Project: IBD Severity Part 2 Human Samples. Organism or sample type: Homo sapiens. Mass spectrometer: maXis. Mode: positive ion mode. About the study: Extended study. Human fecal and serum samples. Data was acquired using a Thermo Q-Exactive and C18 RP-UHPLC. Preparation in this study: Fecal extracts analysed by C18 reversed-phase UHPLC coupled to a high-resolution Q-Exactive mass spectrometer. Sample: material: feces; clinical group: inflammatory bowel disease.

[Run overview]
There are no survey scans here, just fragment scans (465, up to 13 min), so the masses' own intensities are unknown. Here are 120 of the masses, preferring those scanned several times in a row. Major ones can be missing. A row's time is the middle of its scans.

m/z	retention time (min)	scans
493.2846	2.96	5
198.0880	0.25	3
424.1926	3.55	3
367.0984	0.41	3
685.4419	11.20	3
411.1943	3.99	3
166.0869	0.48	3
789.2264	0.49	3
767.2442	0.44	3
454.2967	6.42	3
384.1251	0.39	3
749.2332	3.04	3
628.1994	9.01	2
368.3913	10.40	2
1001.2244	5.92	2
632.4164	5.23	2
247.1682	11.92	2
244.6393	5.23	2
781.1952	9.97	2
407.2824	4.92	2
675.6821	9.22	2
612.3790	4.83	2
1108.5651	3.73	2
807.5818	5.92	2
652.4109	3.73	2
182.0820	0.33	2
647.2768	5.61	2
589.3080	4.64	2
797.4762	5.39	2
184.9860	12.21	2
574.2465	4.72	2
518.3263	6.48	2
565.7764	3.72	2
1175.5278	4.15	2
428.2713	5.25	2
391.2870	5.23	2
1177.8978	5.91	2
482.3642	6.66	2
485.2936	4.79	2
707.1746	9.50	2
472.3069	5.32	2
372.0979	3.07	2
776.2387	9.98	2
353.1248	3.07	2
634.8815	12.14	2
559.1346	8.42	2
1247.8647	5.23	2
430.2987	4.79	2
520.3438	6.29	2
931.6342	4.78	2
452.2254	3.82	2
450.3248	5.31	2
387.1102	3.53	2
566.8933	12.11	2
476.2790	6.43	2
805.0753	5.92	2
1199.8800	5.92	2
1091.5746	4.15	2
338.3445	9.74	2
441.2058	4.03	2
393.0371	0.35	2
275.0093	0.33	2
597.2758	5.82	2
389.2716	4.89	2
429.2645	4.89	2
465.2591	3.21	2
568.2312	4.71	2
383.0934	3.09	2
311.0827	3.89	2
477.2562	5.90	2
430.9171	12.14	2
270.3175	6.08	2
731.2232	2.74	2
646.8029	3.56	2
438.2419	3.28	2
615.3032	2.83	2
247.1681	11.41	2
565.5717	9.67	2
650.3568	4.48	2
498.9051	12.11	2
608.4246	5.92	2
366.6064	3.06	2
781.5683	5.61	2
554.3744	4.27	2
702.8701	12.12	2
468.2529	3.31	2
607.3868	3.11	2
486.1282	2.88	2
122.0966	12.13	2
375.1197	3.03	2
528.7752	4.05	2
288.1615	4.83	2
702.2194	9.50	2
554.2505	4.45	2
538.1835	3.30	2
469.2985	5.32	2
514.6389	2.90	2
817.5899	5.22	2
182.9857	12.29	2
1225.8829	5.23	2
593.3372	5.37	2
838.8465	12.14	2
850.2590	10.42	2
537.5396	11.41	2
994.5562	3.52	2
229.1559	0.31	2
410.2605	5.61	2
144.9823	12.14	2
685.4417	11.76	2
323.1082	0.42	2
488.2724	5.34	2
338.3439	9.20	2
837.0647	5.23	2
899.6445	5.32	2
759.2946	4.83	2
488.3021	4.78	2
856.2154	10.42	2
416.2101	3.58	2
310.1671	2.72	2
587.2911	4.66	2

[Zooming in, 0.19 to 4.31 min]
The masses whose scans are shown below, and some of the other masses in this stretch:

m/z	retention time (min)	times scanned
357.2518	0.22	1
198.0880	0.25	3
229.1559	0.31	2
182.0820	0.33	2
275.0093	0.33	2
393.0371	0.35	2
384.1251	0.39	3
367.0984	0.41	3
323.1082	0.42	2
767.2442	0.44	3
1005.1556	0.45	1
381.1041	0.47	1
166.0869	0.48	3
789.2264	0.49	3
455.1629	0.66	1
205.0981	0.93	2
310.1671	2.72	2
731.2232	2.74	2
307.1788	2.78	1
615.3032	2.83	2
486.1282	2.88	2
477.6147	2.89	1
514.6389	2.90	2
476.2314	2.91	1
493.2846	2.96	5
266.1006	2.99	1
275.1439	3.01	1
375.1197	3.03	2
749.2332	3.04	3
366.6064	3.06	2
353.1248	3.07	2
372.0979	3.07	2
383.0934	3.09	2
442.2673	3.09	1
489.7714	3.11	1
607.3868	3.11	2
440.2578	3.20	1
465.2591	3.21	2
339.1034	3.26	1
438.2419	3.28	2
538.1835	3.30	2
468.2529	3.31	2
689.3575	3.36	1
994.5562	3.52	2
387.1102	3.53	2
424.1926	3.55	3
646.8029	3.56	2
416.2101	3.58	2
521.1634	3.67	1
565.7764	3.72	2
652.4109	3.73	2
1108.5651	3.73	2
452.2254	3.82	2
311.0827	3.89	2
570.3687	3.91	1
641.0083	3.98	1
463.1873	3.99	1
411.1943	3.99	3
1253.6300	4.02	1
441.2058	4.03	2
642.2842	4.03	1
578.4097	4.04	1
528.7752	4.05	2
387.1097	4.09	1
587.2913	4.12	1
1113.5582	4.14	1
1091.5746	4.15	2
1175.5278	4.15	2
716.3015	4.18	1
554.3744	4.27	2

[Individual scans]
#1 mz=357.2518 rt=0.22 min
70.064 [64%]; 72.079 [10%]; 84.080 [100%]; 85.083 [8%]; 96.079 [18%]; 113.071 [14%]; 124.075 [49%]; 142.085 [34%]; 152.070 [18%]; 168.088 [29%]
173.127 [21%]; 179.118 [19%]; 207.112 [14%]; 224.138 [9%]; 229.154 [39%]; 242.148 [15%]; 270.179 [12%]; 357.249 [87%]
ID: Ranked ion formulas (unconfirmed): C17H33N4O4+ 0.22. Small ions: 113.071 C5H9N2O+, 96.079 C6H10N+, 84.080 C5H10N+, 70.064 C4H8N+.

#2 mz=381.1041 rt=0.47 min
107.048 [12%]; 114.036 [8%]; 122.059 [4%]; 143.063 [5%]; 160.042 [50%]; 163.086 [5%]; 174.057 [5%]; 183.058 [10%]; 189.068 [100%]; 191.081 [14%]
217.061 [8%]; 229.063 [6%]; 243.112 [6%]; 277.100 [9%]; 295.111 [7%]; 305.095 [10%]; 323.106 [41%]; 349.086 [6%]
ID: Ranked ion formulas (unconfirmed): C19H17N4O3S+ 0.24.

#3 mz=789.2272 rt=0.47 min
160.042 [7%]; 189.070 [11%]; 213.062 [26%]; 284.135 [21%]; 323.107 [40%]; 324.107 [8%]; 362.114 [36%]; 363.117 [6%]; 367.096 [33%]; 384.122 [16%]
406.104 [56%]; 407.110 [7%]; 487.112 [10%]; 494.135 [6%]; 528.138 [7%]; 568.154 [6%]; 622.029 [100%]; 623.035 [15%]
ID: Best ion formula, uncertain: C32H42N6NaO12S2+. Another ion of the same compound would help confirm this.
Assigned peaks: 160.042 = C6H10NO2S+; 213.062 = C10H10N2NaO2+

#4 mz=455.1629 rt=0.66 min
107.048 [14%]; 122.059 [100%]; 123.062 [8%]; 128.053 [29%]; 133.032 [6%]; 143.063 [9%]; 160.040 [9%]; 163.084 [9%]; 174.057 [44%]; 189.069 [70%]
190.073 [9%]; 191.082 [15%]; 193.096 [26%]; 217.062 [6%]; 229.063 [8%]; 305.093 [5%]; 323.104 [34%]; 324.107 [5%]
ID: Likely formula C19H26N4O7S ([M+H]+, ion C19H27N4O7S+).
Assigned peaks: 107.048 = C7H7O+; 122.059 = C7H8NO+; 128.053 = C6H10NS+; 143.063 = C6H11N2S+; 174.057 = C7H12NO2S+; 193.096 = C10H13N2O2+; 217.062 = C8H13N2O3S+; 305.093 = C15H17N2O3S+; 323.104 = C15H19N2O4S+
Structure candidates for C19H26N4O7S [M+H]+, most likely first: 0.10 CC(N)C(=O)NC(C(=O)NC(C(=O)O)C1NC(C(=O)O)C(C)(C)S1)c1ccc(O)cc1 (in silico); 0.90 other

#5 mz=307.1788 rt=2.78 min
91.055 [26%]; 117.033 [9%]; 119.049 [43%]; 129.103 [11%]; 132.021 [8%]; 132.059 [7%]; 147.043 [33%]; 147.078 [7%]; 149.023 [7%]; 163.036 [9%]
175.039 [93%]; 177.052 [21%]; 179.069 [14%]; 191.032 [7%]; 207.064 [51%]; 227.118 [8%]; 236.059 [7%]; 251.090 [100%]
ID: Composition C15H23N4O3+; not identified further. A better scan would help confirm this.
Assigned peaks: 91.055 = C7H7+; 117.033 = C8H5O+; 119.049 = C8H7O+; 147.043 = C9H7O2+; 149.023 = C8H5O3+; 175.039 = C10H7O3+; 179.069 = C10H11O3+; 227.118 = C14H15N2O+

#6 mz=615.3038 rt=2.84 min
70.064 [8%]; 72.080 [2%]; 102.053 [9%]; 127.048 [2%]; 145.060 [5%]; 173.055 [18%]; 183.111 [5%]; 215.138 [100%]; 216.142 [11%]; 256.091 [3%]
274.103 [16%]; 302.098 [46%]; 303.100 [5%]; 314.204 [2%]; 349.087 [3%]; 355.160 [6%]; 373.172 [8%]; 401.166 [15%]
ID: Small ions: 145.060 C5H9N2O3+, 70.064 C4H8N+.

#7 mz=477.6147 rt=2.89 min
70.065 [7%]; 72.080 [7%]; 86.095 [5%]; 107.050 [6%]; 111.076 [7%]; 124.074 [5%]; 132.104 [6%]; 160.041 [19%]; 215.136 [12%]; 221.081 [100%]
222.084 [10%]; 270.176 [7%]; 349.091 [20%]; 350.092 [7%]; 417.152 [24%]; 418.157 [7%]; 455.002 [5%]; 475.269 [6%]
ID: Small ions: 107.050 C7H7O+, 86.095 C5H12N+, 72.080 C4H10N+, 70.065 C4H8N+.

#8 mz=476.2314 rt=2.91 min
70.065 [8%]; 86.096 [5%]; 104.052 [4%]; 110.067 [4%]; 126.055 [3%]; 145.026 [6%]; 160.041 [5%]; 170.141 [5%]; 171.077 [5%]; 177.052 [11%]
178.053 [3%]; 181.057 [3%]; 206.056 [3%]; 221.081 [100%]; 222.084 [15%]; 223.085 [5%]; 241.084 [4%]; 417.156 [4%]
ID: Composition C25H34NO8+; not identified further. A better scan would help confirm this.
Assigned peaks: 70.065 = C4H8N+; 86.096 = C5H12N+; 221.081 = C12H13O4+

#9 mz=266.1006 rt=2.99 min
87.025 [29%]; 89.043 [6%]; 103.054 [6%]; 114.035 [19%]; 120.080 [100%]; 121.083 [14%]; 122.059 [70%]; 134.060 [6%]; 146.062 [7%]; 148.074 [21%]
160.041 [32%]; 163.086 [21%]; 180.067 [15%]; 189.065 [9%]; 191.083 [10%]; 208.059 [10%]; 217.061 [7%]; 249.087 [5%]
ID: Small ions: 120.080 C8H10N+, 103.054 C8H7+.

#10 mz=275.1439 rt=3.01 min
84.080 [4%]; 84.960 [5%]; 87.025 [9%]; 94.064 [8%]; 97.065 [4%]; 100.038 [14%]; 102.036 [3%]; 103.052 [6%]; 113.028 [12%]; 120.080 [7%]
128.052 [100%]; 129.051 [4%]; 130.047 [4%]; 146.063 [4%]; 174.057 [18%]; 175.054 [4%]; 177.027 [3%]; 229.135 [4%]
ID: Best ion formula, uncertain: C12H23N2O3S+.
Assigned peaks: 84.080 = C5H10N+; 87.025 = C4H7S+; 94.064 = C6H8N+; 120.080 = C8H10N+; 128.052 = C6H10NS+; 146.063 = C6H12NOS+; 174.057 = C7H12NO2S+; 229.135 = C11H21N2OS+ (loss of CH2O2)

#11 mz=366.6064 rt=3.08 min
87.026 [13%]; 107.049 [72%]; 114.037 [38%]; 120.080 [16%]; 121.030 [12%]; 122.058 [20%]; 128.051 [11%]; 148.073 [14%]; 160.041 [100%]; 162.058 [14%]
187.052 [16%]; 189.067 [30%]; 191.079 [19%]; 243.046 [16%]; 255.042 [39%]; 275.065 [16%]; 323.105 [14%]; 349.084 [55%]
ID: Small ions: 120.080 C8H10N+, 107.049 C7H7O+.

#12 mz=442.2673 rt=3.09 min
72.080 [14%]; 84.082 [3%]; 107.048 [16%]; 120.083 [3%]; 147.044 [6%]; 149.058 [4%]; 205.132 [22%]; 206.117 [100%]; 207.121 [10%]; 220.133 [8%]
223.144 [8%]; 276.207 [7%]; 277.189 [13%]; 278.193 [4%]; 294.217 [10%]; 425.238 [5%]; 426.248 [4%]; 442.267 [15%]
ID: Small ions: 72.080 C4H10N+.

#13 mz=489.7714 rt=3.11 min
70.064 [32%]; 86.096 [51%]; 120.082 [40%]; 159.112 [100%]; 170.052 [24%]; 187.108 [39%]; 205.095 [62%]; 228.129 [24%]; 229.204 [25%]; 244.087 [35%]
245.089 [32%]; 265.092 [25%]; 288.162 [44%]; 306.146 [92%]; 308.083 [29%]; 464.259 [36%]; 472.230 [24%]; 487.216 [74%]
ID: Small ions: 86.096 C5H12N+, 70.064 C4H8N+.

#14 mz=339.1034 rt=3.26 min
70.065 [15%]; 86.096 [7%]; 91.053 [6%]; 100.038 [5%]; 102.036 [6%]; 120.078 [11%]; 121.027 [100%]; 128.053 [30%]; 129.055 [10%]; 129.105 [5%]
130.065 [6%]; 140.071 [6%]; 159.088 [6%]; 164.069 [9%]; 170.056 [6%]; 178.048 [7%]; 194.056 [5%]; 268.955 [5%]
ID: Likely formula C15H18N2O5S ([M+H]+, ion C15H19N2O5S+). A better scan would help confirm this.
Assigned peaks: 70.065 = C4H8N+; 86.096 = C5H12N+; 100.038 = C4H6NO2+; 102.036 = C4H8NS+; 121.027 = C7H5O2+; 128.053 = C6H10NS+; 130.065 = C9H8N+; 164.069 = C9H10NO2+; 178.048 = C9H8NO3+
Structure candidates for C15H18N2O5S [M+H]+, most likely first: 0.10 CC1(C)SC(CNC(=O)C(=O)c2ccc(O)cc2)NC1C(=O)O (in silico); 0.04 CC1(C)SC(C(C=O)NC(=O)c2ccccc2O)NC1C(=O)O (in silico); 0.86 other

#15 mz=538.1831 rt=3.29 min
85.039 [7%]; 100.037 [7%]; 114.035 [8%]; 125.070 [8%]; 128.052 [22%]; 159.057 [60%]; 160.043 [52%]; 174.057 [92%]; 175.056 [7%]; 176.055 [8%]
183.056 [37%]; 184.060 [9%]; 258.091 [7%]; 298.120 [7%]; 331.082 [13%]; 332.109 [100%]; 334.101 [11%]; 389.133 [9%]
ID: Likely formula C23H31N5O6S2 ([M+H]+, ion C23H32N5O6S2+).
Assigned peaks: 85.039 = C3H5N2O+; 125.070 = C6H9N2O+; 128.052 = C6H10NS+; 174.057 = C7H12NO2S+; 175.056 = C11H11S+; 183.056 = C6H9N5S+•; 389.133 = C20H25N2O2S2+
Structure candidates for C23H31N5O6S2 [M+H]+, most likely first: 0.23 CC1(C)SC(CNC(=O)C2N3C(=O)C(NC(=O)C(N)c4ccc(O)cc4)C3SC2(C)C)NC1C(=O)O (in silico); 0.77 other

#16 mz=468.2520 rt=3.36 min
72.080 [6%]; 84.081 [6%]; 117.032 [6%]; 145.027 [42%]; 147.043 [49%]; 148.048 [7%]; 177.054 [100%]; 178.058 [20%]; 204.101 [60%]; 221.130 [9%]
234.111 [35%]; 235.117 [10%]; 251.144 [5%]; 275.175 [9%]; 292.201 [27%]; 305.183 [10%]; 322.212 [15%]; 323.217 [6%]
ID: Likely formula C26H33N3O5 ([M+H]+, ion C26H34N3O5+).
Assigned peaks: 72.080 = C4H10N+; 84.081 = C5H10N+; 145.027 = C9H5O2+; 147.043 = C9H7O2+; 177.054 = C10H9O3+; 204.101 = C12H14NO2+; 234.111 = C13H16NO3+; 275.175 = C16H23N2O2+; 292.201 = C16H26N3O2+; 305.183 = C17H25N2O3+
Structure candidates for C26H33N3O5 [M+H]+, most likely first: 0.18 COc1cc(C=CC(=O)N(CCCCN)CCCNC(=O)C=Cc2ccc(O)cc2)ccc1O; 0.10 COc1cc(C=CC(=O)NCCCN(CCCCN)C(=O)C=Cc2ccc(O)cc2)ccc1O; 0.04 COc1cc(C=CC(=O)NCCCCNCCCNC(=O)C=Cc2ccc(O)cc2)ccc1O; 0.04 COc1cc(C=CC(=O)NCCCNCCCCNC(=O)C=Cc2ccc(O)cc2)ccc1O; 0.64 other

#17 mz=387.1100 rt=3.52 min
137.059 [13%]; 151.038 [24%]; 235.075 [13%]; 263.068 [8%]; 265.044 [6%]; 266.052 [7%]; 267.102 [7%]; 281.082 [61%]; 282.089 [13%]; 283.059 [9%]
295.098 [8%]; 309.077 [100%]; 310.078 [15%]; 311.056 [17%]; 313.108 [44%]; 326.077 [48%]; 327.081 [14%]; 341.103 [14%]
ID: Composition C20H19O8+; not identified further. A better scan would help confirm this.

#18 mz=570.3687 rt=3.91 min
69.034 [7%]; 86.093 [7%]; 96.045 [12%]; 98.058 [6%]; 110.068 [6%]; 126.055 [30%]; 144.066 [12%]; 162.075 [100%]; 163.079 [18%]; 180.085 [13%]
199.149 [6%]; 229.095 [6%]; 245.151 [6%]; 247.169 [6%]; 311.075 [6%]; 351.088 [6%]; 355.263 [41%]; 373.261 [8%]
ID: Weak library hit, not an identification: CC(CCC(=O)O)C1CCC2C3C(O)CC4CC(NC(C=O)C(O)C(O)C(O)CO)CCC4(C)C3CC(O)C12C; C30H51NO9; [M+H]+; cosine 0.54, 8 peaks. Small ions: 144.066 C6H10NO3+, 96.045 C5H6NO+, 69.034 C4H5O+.

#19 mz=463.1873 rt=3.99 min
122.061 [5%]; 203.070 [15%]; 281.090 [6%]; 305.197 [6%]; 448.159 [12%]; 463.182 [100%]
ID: Likely Diferuloyl putrescine, COc1cc(C=CC(=O)NCCCCNC(=O)C=Cc2ccc(O)c(OC)c2)ccc1O (C24H28N2O6, [M+Na]+). Another ion of the same compound would help confirm this.
Assigned peaks: 203.070 = C12H11O3+; 281.090 = C16H13N2O3+; 448.159 = C23H25N2NaO6+•; 463.182 = C24H28N2NaO6+ (precursor)

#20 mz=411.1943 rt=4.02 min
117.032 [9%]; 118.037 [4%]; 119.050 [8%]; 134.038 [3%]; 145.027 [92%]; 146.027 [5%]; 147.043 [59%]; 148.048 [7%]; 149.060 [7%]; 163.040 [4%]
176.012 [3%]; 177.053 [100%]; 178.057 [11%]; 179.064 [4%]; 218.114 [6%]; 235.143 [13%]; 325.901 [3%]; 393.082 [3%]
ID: Likely COc1cc(C=CC(=O)NCCCCNC(=O)C=Cc2ccc(O)cc2)ccc1O (C23H26N2O5, [M+H]+). Class: Cinnamic acids and derivatives.
Assigned peaks: 145.027 = C9H5O2+; 147.043 = C9H7O2+ coumaroyl acylium; 177.053 = C10H9O3+ feruloyl acylium; 179.064 = C5H11N2O5+; 235.143 = C13H19N2O2+
Structure candidates for C23H26N2O5 [M+H]+, most likely first: 0.72 COc1cc(C=CC(=O)NCCCCNC(=O)C=Cc2ccc(O)cc2)ccc1O; 0.04 Coumaroyl feruloylputrescine, COc1cc(C=CC(=O)N(CCCCN)C(=O)C=Cc2ccc(O)cc2)ccc1O; 0.24 other

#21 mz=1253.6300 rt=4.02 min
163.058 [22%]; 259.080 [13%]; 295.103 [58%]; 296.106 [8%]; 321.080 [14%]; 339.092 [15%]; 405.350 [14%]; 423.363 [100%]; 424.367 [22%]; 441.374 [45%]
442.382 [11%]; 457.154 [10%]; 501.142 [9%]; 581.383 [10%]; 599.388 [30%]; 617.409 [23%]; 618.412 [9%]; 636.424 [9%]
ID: Composition C59H97O28+; not identified further.

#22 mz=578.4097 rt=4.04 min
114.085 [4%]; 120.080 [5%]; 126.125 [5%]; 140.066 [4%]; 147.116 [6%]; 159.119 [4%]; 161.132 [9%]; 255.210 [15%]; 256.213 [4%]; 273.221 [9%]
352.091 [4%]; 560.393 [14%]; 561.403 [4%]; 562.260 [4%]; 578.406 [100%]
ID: Likely formula C33H55NO7 ([M+H]+, ion C33H56NO7+). Class: Steroids and steroid derivatives.
Assigned peaks: 120.080 = C8H10N+; 147.116 = C11H15+; 161.132 = C12H17+; 255.210 = C19H27+; 273.221 = C19H29O+; 560.393 = C33H54NO6+ (loss of H2O); 578.406 = C33H56NO7+ (precursor)
Structure candidates for C33H55NO7 [M+H]+, most likely first: 0.29 CC1CCC2(NC1)OC1CC3C4CCC5CC(OC6OC(CO)C(O)C(O)C6O)CCC5(C)C4CCC3(C)C1C2C; 0.25 Capsicastrine, CC1CCC(C(C)C2C(O)CC3C4CC=C5CC(OC6OC(CO)C(O)C(O)C6O)CCC5(C)C4CCC32C)NC1; 0.46 other

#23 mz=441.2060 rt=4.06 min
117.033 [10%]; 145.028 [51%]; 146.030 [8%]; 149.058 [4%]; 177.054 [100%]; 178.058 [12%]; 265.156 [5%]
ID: Appears at about the same time as scan 19, and the two masses fit one molecule, C24H28N2O6, as [M+Na]+ there and [M+H]+ here. [M+H]+ of C24H28N2O6. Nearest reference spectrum Diferuloyl putrescine, COc1cc(C=CC(=O)NCCCCNC(=O)C=Cc2ccc(O)c(OC)c2)ccc1O; the fit is partial, so an isomer is as likely.
Assigned peaks: 117.033 = C8H5O+; 145.028 = C9H5O2+; 149.058 = C9H9O2+; 177.054 = C10H9O3+; 265.156 = C19H21O+

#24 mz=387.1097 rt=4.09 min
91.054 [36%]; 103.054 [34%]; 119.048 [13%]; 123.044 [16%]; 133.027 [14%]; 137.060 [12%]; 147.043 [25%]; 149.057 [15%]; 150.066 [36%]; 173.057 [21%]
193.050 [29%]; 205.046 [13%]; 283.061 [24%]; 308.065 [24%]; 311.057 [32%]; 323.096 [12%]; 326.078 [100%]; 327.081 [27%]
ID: Composition C20H19O8+; not identified further.
Assigned peaks: 91.054 = C7H7+; 103.054 = C8H7+; 119.048 = C8H7O+; 123.044 = C7H7O2+; 133.027 = C8H5O2+; 137.060 = C8H9O2+; 147.043 = C9H7O2+; 150.066 = C9H10O2+•; 193.050 = C10H9O4+; 308.065 = C18H12O5+•; 326.078 = C18H14O6+•

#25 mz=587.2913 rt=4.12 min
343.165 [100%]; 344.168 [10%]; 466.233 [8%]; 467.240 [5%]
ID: Likely formula C33H38N4O6 ([M+H]+, ion C33H39N4O6+). Class: Tetrapyrroles and derivatives.
Assigned peaks: 343.165 = C19H23N2O4+
Structure candidates for C33H38N4O6 [M+H]+, most likely first: 0.13 C=CC1=C(C)C(Cc2[nH]c(C=C3N=C(CC4NC(=O)C(C)=C4C=C)C(C)=C3CCC(=O)O)c(CCC(=O)O)c2C)NC1=O (in silico); 0.87 other

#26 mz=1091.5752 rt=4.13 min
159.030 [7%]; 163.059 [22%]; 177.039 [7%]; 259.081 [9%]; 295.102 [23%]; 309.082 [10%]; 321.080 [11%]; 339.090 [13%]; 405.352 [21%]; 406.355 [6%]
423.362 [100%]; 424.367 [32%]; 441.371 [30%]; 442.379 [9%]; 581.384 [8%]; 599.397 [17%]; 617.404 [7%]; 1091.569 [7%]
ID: Likely formula C53H86O23 ([M+H]+, ion C53H87O23+).
Assigned peaks: 163.059 = C6H11O5+; 177.039 = C6H9O6+; 259.081 = C11H15O7+; 295.102 = C11H19O9+; 321.080 = C12H17O10+; 339.090 = C12H19O11+; 405.352 = C30H45+; 423.362 = C30H47O+; 441.371 = C30H49O2+; 1091.569 = C53H87O23+ (precursor)
Structure candidates for C53H86O23 [M+H]+, most likely first: 0.09 CC1(C)CC(OC2OCC(O)C(O)C2O)C2(C)CCC3(C)C(=CCC4C5(C)CCC(OC6OC(C(=O)O)C(O)C(O)C6OC6OC(CO)C(O)C(O)C6OC6OC(CO)C(O)C(O)C6O)C(C)(CO)C5CCC43C)C2C1 (in silico); 0.08 CC1(C)CC2C3=CCC4C5(C)CCC(OC6OC(C(=O)O)C(O)C(O)C6OC6OC(CO)C(O)C(O)C6OC6OC(CO)C(O)C(O)C6O)C(C)(CO)C5CCC4(C)C3(C)CCC2(C)CC1OC1OCC(O)C(O)C1O; 0.83 other

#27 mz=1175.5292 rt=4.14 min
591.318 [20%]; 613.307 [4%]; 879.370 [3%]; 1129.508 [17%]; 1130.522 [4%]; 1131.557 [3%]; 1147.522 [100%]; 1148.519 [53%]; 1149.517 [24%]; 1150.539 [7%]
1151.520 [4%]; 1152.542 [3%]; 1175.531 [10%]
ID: Precursor loses CO to 1147.522, CH2O2 to 1129.508.

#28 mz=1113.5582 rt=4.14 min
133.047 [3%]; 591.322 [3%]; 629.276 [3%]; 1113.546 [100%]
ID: Elutes with scan 26, and the two masses fit one molecule, C53H86O23, as [M+H]+ there and [M+Na]+ here. The ion is then C53H86NaO23+.

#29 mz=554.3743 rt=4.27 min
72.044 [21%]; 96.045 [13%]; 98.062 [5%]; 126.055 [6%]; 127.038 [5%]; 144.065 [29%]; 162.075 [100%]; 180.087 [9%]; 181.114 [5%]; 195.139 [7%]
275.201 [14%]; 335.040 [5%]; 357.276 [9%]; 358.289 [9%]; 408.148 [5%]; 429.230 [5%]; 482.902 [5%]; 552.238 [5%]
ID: Likely formula C30H51NO8 ([M+H]+, ion C30H52NO8+).
Assigned peaks: 72.044 = C3H6NO+; 96.045 = C5H6NO+; 126.055 = C6H8NO2+; 127.038 = C6H7O3+; 144.065 = C6H10NO3+; 162.075 = C6H12NO4+; 180.087 = C6H14NO5+; 357.276 = C24H37O2+

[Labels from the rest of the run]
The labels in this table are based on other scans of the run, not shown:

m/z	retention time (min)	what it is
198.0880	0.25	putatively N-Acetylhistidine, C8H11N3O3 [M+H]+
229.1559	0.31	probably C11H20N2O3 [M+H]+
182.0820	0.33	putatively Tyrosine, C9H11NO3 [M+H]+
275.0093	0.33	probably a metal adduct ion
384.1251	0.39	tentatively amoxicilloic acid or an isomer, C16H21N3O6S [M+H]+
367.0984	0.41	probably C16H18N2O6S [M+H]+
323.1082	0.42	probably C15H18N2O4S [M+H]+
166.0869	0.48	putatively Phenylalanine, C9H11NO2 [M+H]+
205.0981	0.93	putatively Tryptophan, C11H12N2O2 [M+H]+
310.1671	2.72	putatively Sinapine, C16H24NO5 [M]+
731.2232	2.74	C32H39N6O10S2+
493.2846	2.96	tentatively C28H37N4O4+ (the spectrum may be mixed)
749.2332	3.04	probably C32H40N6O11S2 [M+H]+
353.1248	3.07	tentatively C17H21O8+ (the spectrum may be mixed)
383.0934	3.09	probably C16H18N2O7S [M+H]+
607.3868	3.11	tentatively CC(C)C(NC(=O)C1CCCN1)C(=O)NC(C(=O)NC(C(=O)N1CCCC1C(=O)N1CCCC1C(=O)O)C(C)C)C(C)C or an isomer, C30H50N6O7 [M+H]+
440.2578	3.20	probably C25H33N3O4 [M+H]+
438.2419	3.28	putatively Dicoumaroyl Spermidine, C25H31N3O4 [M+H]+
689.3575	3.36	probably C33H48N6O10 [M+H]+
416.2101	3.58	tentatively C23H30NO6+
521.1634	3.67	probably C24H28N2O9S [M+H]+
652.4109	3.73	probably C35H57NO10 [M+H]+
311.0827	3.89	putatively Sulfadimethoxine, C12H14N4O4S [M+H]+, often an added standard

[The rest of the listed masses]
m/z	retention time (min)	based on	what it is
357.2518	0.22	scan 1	unlabelled
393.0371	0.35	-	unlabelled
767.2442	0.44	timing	probably [2M+H]+ of the molecule that gives 384.1251 (tentatively amoxicilloic acid or an isomer)
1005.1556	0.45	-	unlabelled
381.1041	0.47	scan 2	unlabelled
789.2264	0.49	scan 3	tentatively C32H42N6NaO12S2+
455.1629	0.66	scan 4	probably C19H26N4O7S [M+H]+
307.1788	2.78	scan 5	probably C15H23N4O3+
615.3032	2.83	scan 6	unlabelled
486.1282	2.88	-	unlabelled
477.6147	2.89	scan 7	unlabelled
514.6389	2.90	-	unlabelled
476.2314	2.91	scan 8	probably C25H34NO8+
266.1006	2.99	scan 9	unlabelled
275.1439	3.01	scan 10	tentatively C12H23N2O3S+
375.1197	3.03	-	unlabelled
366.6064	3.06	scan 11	unlabelled
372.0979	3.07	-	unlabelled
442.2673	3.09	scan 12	unlabelled
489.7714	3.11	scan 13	unlabelled
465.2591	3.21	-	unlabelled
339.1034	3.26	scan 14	probably C15H18N2O5S [M+H]+
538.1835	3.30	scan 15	probably C23H31N5O6S2 [M+H]+
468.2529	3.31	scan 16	probably C26H33N3O5 [M+H]+
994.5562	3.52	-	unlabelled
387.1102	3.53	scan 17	probably C20H19O8+
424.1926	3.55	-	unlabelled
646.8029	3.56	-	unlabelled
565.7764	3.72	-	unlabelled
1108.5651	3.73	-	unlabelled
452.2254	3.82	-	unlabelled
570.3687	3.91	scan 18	unlabelled
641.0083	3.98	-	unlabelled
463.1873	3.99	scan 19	likely Diferuloyl putrescine, C24H28N2O6 [M+Na]+
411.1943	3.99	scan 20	likely COc1cc(C=CC(=O)NCCCCNC(=O)C=Cc2ccc(O)cc2)ccc1O, C23H26N2O5 [M+H]+
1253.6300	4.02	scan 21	probably C59H97O28+
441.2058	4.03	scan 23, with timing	probably [M+H]+ of the molecule that gives 463.1873 (likely Diferuloyl putrescine)
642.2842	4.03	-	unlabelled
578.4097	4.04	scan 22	probably C33H55NO7 [M+H]+
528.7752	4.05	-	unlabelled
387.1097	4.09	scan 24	C20H19O8+
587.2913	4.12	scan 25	probably C33H38N4O6 [M+H]+
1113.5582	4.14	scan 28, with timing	probably [M+Na]+ of the molecule that gives 1091.5746 (C53H86O23)
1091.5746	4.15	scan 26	probably C53H86O23 [M+H]+
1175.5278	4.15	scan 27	unlabelled
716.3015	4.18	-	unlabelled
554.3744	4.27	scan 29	probably C30H51NO8 [M+H]+

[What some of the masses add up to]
- At 0.39 min, 2 masses probably come from one molecule, tentatively amoxicilloic acid or an isomer (C16H21N3O6S): 384.1251 [M+H]+ and 767.2442 [2M+H]+.
- At 3.99 min, 2 masses probably come from one molecule, likely Diferuloyl putrescine (C24H28N2O6): 463.1873 [M+Na]+ and 441.2058 [M+H]+.
- At 4.15 min, 2 masses probably come from one molecule, C53H86O23: 1091.5746 [M+H]+ and 1113.5582 [M+Na]+.